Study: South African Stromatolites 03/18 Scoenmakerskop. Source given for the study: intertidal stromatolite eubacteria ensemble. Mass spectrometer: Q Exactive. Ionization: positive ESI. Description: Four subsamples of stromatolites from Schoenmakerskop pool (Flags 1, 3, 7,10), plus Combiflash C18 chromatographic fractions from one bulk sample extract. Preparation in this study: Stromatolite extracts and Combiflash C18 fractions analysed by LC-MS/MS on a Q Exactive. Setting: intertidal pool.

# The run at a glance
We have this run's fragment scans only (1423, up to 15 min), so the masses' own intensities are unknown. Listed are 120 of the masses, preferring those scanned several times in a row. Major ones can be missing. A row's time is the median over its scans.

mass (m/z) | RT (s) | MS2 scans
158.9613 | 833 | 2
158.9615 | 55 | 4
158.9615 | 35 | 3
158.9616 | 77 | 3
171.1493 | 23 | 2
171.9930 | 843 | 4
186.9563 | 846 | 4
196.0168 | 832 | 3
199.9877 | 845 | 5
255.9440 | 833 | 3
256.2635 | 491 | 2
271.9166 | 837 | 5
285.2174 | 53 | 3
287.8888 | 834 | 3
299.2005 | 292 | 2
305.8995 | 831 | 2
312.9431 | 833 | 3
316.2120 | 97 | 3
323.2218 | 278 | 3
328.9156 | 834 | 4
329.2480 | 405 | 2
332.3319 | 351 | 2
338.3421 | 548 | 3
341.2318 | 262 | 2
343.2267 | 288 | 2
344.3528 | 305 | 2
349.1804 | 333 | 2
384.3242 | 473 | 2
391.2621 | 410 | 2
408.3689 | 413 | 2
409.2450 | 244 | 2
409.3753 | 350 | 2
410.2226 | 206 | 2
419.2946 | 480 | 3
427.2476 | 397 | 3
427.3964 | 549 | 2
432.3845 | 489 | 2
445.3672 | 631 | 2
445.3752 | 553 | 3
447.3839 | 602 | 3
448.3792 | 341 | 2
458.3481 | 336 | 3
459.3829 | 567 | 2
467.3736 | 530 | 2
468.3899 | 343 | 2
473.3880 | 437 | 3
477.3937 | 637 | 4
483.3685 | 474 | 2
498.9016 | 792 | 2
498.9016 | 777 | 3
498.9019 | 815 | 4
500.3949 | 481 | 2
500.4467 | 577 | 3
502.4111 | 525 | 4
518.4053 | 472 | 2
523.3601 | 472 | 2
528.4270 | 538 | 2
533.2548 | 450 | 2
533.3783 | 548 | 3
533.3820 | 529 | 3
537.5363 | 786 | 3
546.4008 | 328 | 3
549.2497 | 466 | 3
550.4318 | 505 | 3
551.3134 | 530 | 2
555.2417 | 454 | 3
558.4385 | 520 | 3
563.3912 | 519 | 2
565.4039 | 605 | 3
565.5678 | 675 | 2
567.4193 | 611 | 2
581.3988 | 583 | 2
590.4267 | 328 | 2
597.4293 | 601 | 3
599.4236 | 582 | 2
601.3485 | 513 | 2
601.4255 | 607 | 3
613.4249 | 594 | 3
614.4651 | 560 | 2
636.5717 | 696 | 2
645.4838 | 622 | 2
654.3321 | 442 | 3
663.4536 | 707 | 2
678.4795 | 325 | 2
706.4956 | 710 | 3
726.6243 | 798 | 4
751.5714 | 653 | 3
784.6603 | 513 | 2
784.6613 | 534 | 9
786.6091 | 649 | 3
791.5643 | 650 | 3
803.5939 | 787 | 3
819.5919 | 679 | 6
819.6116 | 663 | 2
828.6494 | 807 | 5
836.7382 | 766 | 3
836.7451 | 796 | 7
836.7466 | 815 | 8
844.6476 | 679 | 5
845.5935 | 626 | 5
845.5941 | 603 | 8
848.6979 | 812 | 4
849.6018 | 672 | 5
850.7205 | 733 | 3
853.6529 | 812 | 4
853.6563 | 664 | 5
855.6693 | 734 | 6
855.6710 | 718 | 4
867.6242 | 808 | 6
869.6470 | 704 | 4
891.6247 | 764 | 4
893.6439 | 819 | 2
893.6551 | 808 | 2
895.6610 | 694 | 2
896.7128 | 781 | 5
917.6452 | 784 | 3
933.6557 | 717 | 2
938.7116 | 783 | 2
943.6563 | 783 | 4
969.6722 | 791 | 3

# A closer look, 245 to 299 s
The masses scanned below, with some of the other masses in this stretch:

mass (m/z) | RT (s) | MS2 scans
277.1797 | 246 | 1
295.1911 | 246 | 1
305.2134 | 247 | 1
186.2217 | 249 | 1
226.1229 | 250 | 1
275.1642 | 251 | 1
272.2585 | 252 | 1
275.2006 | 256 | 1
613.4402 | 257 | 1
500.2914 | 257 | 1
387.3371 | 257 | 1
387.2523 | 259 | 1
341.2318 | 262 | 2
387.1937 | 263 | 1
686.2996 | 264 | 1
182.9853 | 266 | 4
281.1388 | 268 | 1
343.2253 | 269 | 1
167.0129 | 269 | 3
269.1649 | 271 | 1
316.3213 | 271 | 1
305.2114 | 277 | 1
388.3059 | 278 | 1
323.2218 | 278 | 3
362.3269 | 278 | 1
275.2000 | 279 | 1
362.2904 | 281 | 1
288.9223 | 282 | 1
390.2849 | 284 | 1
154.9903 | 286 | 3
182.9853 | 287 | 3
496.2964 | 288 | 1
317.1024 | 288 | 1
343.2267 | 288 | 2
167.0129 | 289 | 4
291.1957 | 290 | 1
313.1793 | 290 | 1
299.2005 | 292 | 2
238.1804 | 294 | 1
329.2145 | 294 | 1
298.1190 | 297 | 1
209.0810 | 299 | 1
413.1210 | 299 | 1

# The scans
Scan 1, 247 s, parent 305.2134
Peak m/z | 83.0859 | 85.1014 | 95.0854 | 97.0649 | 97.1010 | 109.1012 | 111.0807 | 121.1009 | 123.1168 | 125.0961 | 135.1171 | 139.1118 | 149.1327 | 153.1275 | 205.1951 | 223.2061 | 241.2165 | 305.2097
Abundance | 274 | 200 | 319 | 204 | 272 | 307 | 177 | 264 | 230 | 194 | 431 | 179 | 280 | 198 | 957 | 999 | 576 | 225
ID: Fragments with one fitting formula: 97.1010 C7H13+, 97.0649 C6H9O+, 95.0854 C7H11+, 85.1014 C6H13+, 83.0859 C6H11+. Formula candidates: C16H33O3S+, score 0.41. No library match.

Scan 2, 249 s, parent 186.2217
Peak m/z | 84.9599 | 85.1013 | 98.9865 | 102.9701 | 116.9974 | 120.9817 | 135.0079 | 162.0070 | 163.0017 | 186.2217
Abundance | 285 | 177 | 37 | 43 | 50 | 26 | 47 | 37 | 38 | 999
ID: The ion is C12H28N+.

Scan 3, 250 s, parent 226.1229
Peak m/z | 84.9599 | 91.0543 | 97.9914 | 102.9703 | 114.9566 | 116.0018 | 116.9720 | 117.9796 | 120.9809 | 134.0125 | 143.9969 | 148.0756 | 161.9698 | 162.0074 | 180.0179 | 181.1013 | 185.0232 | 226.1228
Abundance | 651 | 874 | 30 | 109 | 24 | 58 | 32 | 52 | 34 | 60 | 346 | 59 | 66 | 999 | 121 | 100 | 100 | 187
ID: Best ion formula, uncertain: C15H16NO+. Some main peaks are unassigned, so the spectrum may be mixed.

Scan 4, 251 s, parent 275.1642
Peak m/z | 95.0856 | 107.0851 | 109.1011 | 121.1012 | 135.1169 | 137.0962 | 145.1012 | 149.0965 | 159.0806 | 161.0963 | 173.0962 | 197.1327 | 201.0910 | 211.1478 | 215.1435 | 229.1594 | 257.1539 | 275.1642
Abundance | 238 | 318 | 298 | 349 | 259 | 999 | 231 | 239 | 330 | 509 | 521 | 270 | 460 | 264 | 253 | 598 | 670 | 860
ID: Likely formula C17H22O3 ([M+H]+, ion C17H23O3+). Class: Prenol lipids.
Fragment ions:
  95.0856 C7H11+
  107.0851 C8H11+
  109.1011 C8H13+
  121.1012 C9H13+
  135.1169 C10H15+
  137.0962 C9H13O+
  145.1012 C11H13+
  149.0965 C10H13O+
  159.0806 C11H11O+
  161.0963 C11H13O+
  173.0962 C12H13O+
  197.1327 C15H17+ loss of C2H6O3
  201.0910 C13H13O2+ loss of C4H10O
  211.1478 C16H19+ loss of CH2O2 + H2O
  215.1435 C15H19O+ loss of C2H4O2
  229.1594 C16H21O+ loss of CH2O2
  257.1539 C17H21O2+ loss of H2O
  275.1642 C17H23O3+ precursor
Structure candidates, most likely first:
  0.45 CC(C=CC1=C(C)C(=O)CCC1(C)C)=CC=CC(=O)O as [M+H]+
  0.05 CCC1=C(C)C(O)(C=CC(C)=CC(=O)O)C(C)(C)CC1=O as [M+H-H2O]+
  0.04 CC1=C(C=CC=CC2=CC(=O)OC2O)C(C)(C)CCC1 as [M+H]+
  0.46 other

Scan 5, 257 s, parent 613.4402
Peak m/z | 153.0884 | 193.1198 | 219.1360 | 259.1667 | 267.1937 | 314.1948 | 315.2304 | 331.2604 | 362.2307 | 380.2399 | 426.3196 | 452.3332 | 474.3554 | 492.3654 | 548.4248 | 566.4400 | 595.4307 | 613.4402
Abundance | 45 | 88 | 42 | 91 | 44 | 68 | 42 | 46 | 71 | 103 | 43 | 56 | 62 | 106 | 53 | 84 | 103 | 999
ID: Mass differences fit H2O to 595.4307. Formula candidates: C31H62N2NaO8+, score 0.09. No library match.

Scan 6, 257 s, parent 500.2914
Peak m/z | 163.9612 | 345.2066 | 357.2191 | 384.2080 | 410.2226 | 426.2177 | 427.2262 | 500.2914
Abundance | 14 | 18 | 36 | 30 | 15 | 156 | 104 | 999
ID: Formula candidates: C31H38N3O3+, score 0.43. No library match.

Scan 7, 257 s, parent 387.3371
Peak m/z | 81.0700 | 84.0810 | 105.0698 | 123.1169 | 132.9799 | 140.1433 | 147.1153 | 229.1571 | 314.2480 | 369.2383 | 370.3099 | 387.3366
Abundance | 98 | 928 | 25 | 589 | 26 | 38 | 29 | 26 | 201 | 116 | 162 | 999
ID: The ion is C25H43N2O+.
Fragment ions:
  81.0700 C6H9+
  84.0810 C5H10N+
  123.1169 C9H15+
  140.1433 C9H18N+
  314.2480 C21H32NO+ loss of C4H11N
  370.3099 C25H40NO+ loss of NH3
  387.3366 C25H43N2O+ precursor

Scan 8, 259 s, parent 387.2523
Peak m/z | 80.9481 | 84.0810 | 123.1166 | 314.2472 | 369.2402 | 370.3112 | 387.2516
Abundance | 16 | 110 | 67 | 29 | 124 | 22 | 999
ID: Fragments with one fitting formula: 123.1166 C9H15+, 84.0810 C5H10N+. Often a marker: 84.0810 (lysine or pipecolate immonium); isomers are possible. No confident formula. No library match.

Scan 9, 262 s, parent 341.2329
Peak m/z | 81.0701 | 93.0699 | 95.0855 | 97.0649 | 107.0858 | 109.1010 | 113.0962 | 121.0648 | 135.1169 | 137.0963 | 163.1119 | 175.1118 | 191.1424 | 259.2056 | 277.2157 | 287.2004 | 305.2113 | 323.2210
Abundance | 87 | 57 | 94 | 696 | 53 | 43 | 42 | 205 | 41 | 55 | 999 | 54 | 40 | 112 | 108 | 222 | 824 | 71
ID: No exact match. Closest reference: FA 18:2;O3 ([M+H-H2O]+ 311.2217), shifted by +30.0106 (+CH2O). Ion formula C19H33O5+. The formula is firmer than the structure.
Fragment ions:
  81.0701 C6H9+
  93.0699 C7H9+
  95.0855 C7H11+
  97.0649 C6H9O+
  107.0858 C8H11+
  109.1010 C8H13+
  113.0962 C7H13O+
  121.0648 C8H9O+
  135.1169 C10H15+
  137.0963 C9H13O+
  163.1119 C11H15O+
  175.1118 C12H15O+
  191.1424 C13H19O+
  259.2056 C18H27O+
  287.2004 C19H27O2+ loss of 3 H2O
  305.2113 C19H29O3+ loss of 2 H2O
  323.2210 C19H31O4+ loss of H2O

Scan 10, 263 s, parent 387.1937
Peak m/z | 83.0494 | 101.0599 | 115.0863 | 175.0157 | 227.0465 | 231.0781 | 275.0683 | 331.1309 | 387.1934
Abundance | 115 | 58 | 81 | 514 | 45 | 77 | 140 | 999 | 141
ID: Best ion formula, uncertain: C21H27N2O5+. This scan alone may not settle the call.

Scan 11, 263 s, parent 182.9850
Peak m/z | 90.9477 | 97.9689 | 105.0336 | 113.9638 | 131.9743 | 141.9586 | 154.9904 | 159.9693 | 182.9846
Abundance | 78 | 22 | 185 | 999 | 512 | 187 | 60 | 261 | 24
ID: Likely inorganic or metal-containing ion.

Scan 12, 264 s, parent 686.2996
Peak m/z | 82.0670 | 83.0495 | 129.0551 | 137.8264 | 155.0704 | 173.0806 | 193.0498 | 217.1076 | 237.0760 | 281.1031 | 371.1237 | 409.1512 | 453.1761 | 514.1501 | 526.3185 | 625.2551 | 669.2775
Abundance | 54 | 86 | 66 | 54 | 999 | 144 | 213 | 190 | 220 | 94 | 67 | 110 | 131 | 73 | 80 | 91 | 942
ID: Likely formula C32H44O15 ([M+NH4]+, ion C32H48NO15+).
Fragment ions:
  83.0495 C5H7O+
  129.0551 C6H9O3+
  155.0704 C8H11O3+
  173.0806 C8H13O4+
  193.0498 C10H9O4+
  217.1076 C10H17O5+
  237.0760 C12H13O5+
  281.1031 C14H17O6+
  409.1512 C20H25O9+
  453.1761 C22H29O10+
  669.2775 C32H45O15+ loss of NH3
Structure candidates for C32H44O15 [M+NH4]+, most likely first:
  0.06 O=C1CCCCC(=O)OCCOCCOC(=O)c2ccc(cc2)C(=O)OCCOCCOC(=O)CCCCC(=O)OCCOCCO1 (in silico)
  0.05 O=C1CCCCC(=O)OCCOCCOC(=O)c2ccccc2C(=O)OCCOCCOC(=O)CCCCC(=O)OCCOCCO1 (in silico)
  0.04 O=C1CCCCC(=O)OCCOCCOC(=O)c2cccc(c2)C(=O)OCCOCCOC(=O)CCCCC(=O)OCCOCCO1 (in silico)
  0.85 other

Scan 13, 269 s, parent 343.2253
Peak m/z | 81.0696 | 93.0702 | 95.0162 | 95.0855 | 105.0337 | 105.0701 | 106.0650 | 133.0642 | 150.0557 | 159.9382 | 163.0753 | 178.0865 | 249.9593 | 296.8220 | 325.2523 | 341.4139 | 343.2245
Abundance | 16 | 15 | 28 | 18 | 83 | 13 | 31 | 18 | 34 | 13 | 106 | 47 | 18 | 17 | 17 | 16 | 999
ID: Fragments with one fitting formula: 106.0650 C7H8N+, 105.0701 C8H9+, 95.0855 C7H11+, 93.0702 C7H9+, 81.0696 C6H9+. No confident formula. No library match.

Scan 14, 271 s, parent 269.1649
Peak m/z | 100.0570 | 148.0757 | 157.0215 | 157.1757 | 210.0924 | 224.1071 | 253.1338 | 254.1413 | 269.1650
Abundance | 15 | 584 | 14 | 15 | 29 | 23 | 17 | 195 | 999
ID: Neutral formula C17H20N2O ([M+H]+); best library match Michler`s ketone, SMILES c1cc(N(C)C)ccc1C(=O)c1ccc(N(C)C)cc1.
Fragment ions:
  148.0757 C9H10NO+ (piece *C(=O)c1ccc(N(C)C)cc1)
  210.0924 C14H12NO+ loss of C3H9N
  224.1071 C15H14NO+ loss of C2H7N
  253.1338 C16H17N2O+ loss of CH4
  254.1413 C16H18N2O+•
  269.1650 C17H21N2O+ precursor

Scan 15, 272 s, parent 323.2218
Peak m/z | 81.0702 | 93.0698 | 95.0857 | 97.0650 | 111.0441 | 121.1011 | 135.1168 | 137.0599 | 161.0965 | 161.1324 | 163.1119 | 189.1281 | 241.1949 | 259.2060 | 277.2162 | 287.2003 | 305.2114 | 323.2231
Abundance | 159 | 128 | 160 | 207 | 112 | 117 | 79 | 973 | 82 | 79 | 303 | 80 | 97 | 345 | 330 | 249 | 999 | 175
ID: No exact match. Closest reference: FA 18:2;O3 ([M+H-2H2O]+ 293.2111), shifted by +30.0106 (+CH2O). That gives C19H31O4+. The formula is firmer than the structure.
Fragment ions:
  81.0702 C6H9+
  93.0698 C7H9+
  95.0857 C7H11+
  97.0650 C6H9O+
  121.1011 C9H13+
  135.1168 C10H15+
  137.0599 C8H9O2+
  161.0965 C11H13O+
  161.1324 C12H17+
  163.1119 C11H15O+
  189.1281 C13H17O+
  259.2060 C18H27O+ loss of CH2O2 + H2O
  277.2162 C18H29O2+ loss of CH2O2
  287.2003 C19H27O2+ loss of 2 H2O
  305.2114 C19H29O3+ loss of H2O
  323.2231 C19H31O4+ precursor

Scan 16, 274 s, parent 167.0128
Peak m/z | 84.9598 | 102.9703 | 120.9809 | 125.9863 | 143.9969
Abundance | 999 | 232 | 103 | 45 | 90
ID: Likely inorganic or metal-containing ion.

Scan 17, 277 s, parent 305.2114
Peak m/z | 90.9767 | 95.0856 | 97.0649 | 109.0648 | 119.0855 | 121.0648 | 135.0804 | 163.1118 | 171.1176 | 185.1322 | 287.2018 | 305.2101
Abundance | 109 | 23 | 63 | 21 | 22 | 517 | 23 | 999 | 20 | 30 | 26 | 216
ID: The ion is C19H29O3+.
Fragment ions:
  97.0649 C6H9O+
  121.0648 C8H9O+
  163.1118 C11H15O+
  305.2101 C19H29O3+ precursor

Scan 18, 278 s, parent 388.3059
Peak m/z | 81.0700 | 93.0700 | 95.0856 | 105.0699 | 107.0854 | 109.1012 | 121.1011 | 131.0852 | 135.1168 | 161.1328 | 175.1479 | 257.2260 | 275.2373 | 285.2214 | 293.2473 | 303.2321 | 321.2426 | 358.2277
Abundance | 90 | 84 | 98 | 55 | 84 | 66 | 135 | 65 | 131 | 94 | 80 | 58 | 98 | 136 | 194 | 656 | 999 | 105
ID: Likely formula C21H38O5 ([M+NH4]+, ion C21H42NO5+).
Fragment ions:
  81.0700 C6H9+
  93.0700 C7H9+
  95.0856 C7H11+
  105.0699 C8H9+
  107.0854 C8H11+
  109.1012 C8H13+
  121.1011 C9H13+
  131.0852 C10H11+
  135.1168 C10H15+
  161.1328 C12H17+
  175.1479 C13H19+
  257.2260 C19H29+
  275.2373 C19H31O+
  285.2214 C20H29O+
  293.2473 C19H33O2+
  303.2321 C20H31O2+
  321.2426 C20H33O3+

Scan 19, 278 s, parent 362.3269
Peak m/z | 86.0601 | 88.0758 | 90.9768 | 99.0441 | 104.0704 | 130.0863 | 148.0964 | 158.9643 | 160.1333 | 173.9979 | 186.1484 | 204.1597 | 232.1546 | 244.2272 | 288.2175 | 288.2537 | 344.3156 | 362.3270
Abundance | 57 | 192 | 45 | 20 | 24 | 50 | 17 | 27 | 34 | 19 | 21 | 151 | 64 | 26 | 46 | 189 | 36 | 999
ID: The ion is C20H44NO4+. Class: Organooxygen compounds.
Fragment ions:
  86.0601 C4H8NO+
  88.0758 C4H10NO+
  99.0441 C5H7O2+
  104.0704 C4H10NO2+
  130.0863 C6H12NO2+
  148.0964 C6H14NO3+
  160.1333 C8H18NO2+
  186.1484 C10H20NO2+
  204.1597 C10H22NO3+
  244.2272 C14H30NO2+
  288.2537 C16H34NO3+ loss of C4H10O
  344.3156 C20H42NO3+ loss of H2O
  362.3270 C20H44NO4+ precursor

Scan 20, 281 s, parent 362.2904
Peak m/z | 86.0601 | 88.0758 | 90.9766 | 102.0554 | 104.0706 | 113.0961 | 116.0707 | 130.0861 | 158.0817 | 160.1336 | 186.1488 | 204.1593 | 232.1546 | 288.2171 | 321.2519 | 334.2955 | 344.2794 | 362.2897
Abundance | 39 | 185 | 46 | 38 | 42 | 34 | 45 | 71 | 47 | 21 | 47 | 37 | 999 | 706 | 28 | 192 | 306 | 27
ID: Likely formula C19H39NO5 ([M+H]+, ion C19H40NO5+).
Fragment ions:
  88.0758 C4H10NO+
  104.0706 C4H10NO2+
  116.0707 C5H10NO2+
  130.0861 C6H12NO2+
  158.0817 C7H12NO3+
  186.1488 C10H20NO2+
  232.1546 C11H22NO4+
  288.2171 C15H30NO4+ loss of C4H10O
  334.2955 C18H40NO4+ loss of CO
  344.2794 C19H38NO4+ loss of H2O
  362.2897 C19H40NO5+ precursor

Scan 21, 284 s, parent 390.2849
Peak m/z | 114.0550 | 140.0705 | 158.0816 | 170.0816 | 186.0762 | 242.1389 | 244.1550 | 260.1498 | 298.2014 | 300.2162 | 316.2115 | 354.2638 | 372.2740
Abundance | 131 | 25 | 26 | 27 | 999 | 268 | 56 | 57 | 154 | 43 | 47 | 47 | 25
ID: Formula only (level 4): C20H39NO6, [M+H]+.
Fragment ions:
  114.0550 C5H8NO2+
  186.0762 C8H12NO4+
  244.1550 C12H22NO4+
  260.1498 C12H22NO5+
  300.2162 C16H30NO4+ loss of C4H10O2
  316.2115 C16H30NO5+ loss of C4H10O
  354.2638 C20H36NO4+ loss of 2 H2O

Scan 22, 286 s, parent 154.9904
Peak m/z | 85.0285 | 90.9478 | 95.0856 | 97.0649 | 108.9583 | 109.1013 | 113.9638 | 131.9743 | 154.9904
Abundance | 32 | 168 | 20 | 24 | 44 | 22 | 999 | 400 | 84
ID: Reads as iron adduct ion (FeC4H7N2O+).

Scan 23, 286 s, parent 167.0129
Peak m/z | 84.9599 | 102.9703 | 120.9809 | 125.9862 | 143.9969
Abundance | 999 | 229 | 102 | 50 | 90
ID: Likely inorganic or metal-containing ion.

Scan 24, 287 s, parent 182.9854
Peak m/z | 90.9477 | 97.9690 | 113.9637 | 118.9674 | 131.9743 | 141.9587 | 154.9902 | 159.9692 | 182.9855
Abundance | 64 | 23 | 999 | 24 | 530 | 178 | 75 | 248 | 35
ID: Likely inorganic or metal-containing ion.

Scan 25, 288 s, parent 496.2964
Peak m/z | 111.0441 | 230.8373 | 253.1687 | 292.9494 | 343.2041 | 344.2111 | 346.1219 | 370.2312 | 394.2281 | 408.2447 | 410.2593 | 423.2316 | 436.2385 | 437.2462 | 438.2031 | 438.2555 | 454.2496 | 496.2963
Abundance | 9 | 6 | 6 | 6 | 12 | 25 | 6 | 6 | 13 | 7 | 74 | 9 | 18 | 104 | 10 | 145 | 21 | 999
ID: Mass differences fit C3H6 to 454.2496. Fragments with one fitting formula: 111.0441 C6H7O2+. Formula candidates: C32H38N3O2+, score 0.16. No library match.

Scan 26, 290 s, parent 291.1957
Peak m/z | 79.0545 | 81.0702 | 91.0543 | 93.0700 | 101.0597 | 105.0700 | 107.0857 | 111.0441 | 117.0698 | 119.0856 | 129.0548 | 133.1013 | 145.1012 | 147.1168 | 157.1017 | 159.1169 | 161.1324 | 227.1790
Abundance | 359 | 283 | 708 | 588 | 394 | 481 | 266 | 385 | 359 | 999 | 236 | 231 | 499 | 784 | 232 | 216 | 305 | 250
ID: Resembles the [M+H-H2O]+ spectrum of FA 18:4;O (m/z 275.2006); the precursor differs by +O. Ion formula C18H27O3+. Treat the relationship as a lead only.
Fragment ions:
  79.0545 C6H7+
  81.0702 C6H9+
  91.0543 C7H7+
  93.0700 C7H9+
  105.0700 C8H9+
  107.0857 C8H11+
  111.0441 C6H7O2+
  117.0698 C9H9+
  119.0856 C9H11+
  133.1013 C10H13+
  145.1012 C11H13+
  147.1168 C11H15+
  157.1017 C12H13+
  159.1169 C12H15+
  161.1324 C12H17+

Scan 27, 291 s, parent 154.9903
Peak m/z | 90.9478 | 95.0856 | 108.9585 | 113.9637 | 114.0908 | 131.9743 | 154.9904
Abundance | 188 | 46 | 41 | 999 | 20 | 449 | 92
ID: Likely inorganic or metal-containing ion.

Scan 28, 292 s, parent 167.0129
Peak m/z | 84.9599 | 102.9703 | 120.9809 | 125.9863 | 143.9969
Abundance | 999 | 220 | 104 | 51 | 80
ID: Likely inorganic or metal-containing ion.

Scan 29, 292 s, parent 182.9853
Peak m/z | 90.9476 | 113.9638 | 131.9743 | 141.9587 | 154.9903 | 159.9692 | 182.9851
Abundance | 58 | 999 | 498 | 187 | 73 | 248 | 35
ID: Likely inorganic or metal-containing ion.

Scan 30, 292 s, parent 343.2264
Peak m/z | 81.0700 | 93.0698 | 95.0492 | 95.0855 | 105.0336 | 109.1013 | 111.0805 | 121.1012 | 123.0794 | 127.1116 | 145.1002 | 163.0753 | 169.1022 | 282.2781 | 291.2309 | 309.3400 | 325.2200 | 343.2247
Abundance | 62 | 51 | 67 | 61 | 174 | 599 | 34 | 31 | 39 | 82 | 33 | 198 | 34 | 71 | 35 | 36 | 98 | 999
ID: Formula candidates: C22H31O3+, score 0.54. If C22H31O3+: assigned ions: 169.1022 C13H13+, 163.0753 C10H11O2+, 127.1116 C8H15O+, 121.1012 C9H13+, 111.0805 C7H11O+, 109.1013 C8H13+, 105.0336 C7H5O+, 95.0855 C7H11+, 95.0492 C6H7O+, 93.0698 C7H9+, 81.0700 C6H9+. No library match.

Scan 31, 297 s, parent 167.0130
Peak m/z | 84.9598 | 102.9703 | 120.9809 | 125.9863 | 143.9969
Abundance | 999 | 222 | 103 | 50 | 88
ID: Likely inorganic or metal-containing ion.

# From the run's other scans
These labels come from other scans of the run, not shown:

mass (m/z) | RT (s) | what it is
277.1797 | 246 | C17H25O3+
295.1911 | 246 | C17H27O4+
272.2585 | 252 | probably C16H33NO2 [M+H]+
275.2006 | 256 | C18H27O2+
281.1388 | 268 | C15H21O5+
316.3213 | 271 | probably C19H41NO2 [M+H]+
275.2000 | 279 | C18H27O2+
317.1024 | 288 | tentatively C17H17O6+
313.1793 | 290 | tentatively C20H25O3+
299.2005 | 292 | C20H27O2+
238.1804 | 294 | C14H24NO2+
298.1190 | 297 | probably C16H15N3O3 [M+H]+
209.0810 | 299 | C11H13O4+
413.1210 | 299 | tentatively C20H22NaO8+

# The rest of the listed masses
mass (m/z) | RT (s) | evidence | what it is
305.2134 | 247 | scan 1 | not assigned
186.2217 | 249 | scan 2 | probably C12H28N+
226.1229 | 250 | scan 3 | tentatively C15H16NO+ (the spectrum may be mixed)
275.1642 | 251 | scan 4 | probably C17H22O3 [M+H]+
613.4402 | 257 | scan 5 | not assigned
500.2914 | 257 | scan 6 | not assigned
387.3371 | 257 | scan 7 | C25H43N2O+
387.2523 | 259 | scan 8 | not assigned
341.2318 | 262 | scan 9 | C19H33O5+
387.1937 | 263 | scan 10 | tentatively C21H27N2O5+
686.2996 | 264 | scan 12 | probably C32H44O15 [M+NH4]+
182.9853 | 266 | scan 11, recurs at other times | probably an inorganic or metal-containing ion (perhaps background, or a peak's tail)
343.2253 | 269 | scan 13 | not assigned
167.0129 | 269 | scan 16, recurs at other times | probably an inorganic or metal-containing ion (perhaps background, or a peak's tail)
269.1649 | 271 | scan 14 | putatively Michler`s ketone, C17H20N2O [M+H]+, usually a lab contaminant
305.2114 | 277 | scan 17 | C19H29O3+
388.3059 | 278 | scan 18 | probably C21H38O5 [M+NH4]+
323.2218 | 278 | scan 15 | C19H31O4+
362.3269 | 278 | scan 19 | C20H44NO4+
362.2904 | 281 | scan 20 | probably C19H39NO5 [M+H]+
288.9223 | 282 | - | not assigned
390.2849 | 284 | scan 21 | probably C20H39NO6 [M+H]+
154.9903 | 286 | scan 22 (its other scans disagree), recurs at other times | probably an iron adduct ion (perhaps background, or a peak's tail)
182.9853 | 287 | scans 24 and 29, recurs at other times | probably an inorganic or metal-containing ion (perhaps background, or a peak's tail)
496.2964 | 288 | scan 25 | not assigned
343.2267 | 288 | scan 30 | not assigned
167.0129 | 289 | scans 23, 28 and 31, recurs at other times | probably an inorganic or metal-containing ion (perhaps background, or a peak's tail)
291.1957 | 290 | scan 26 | C18H27O3+
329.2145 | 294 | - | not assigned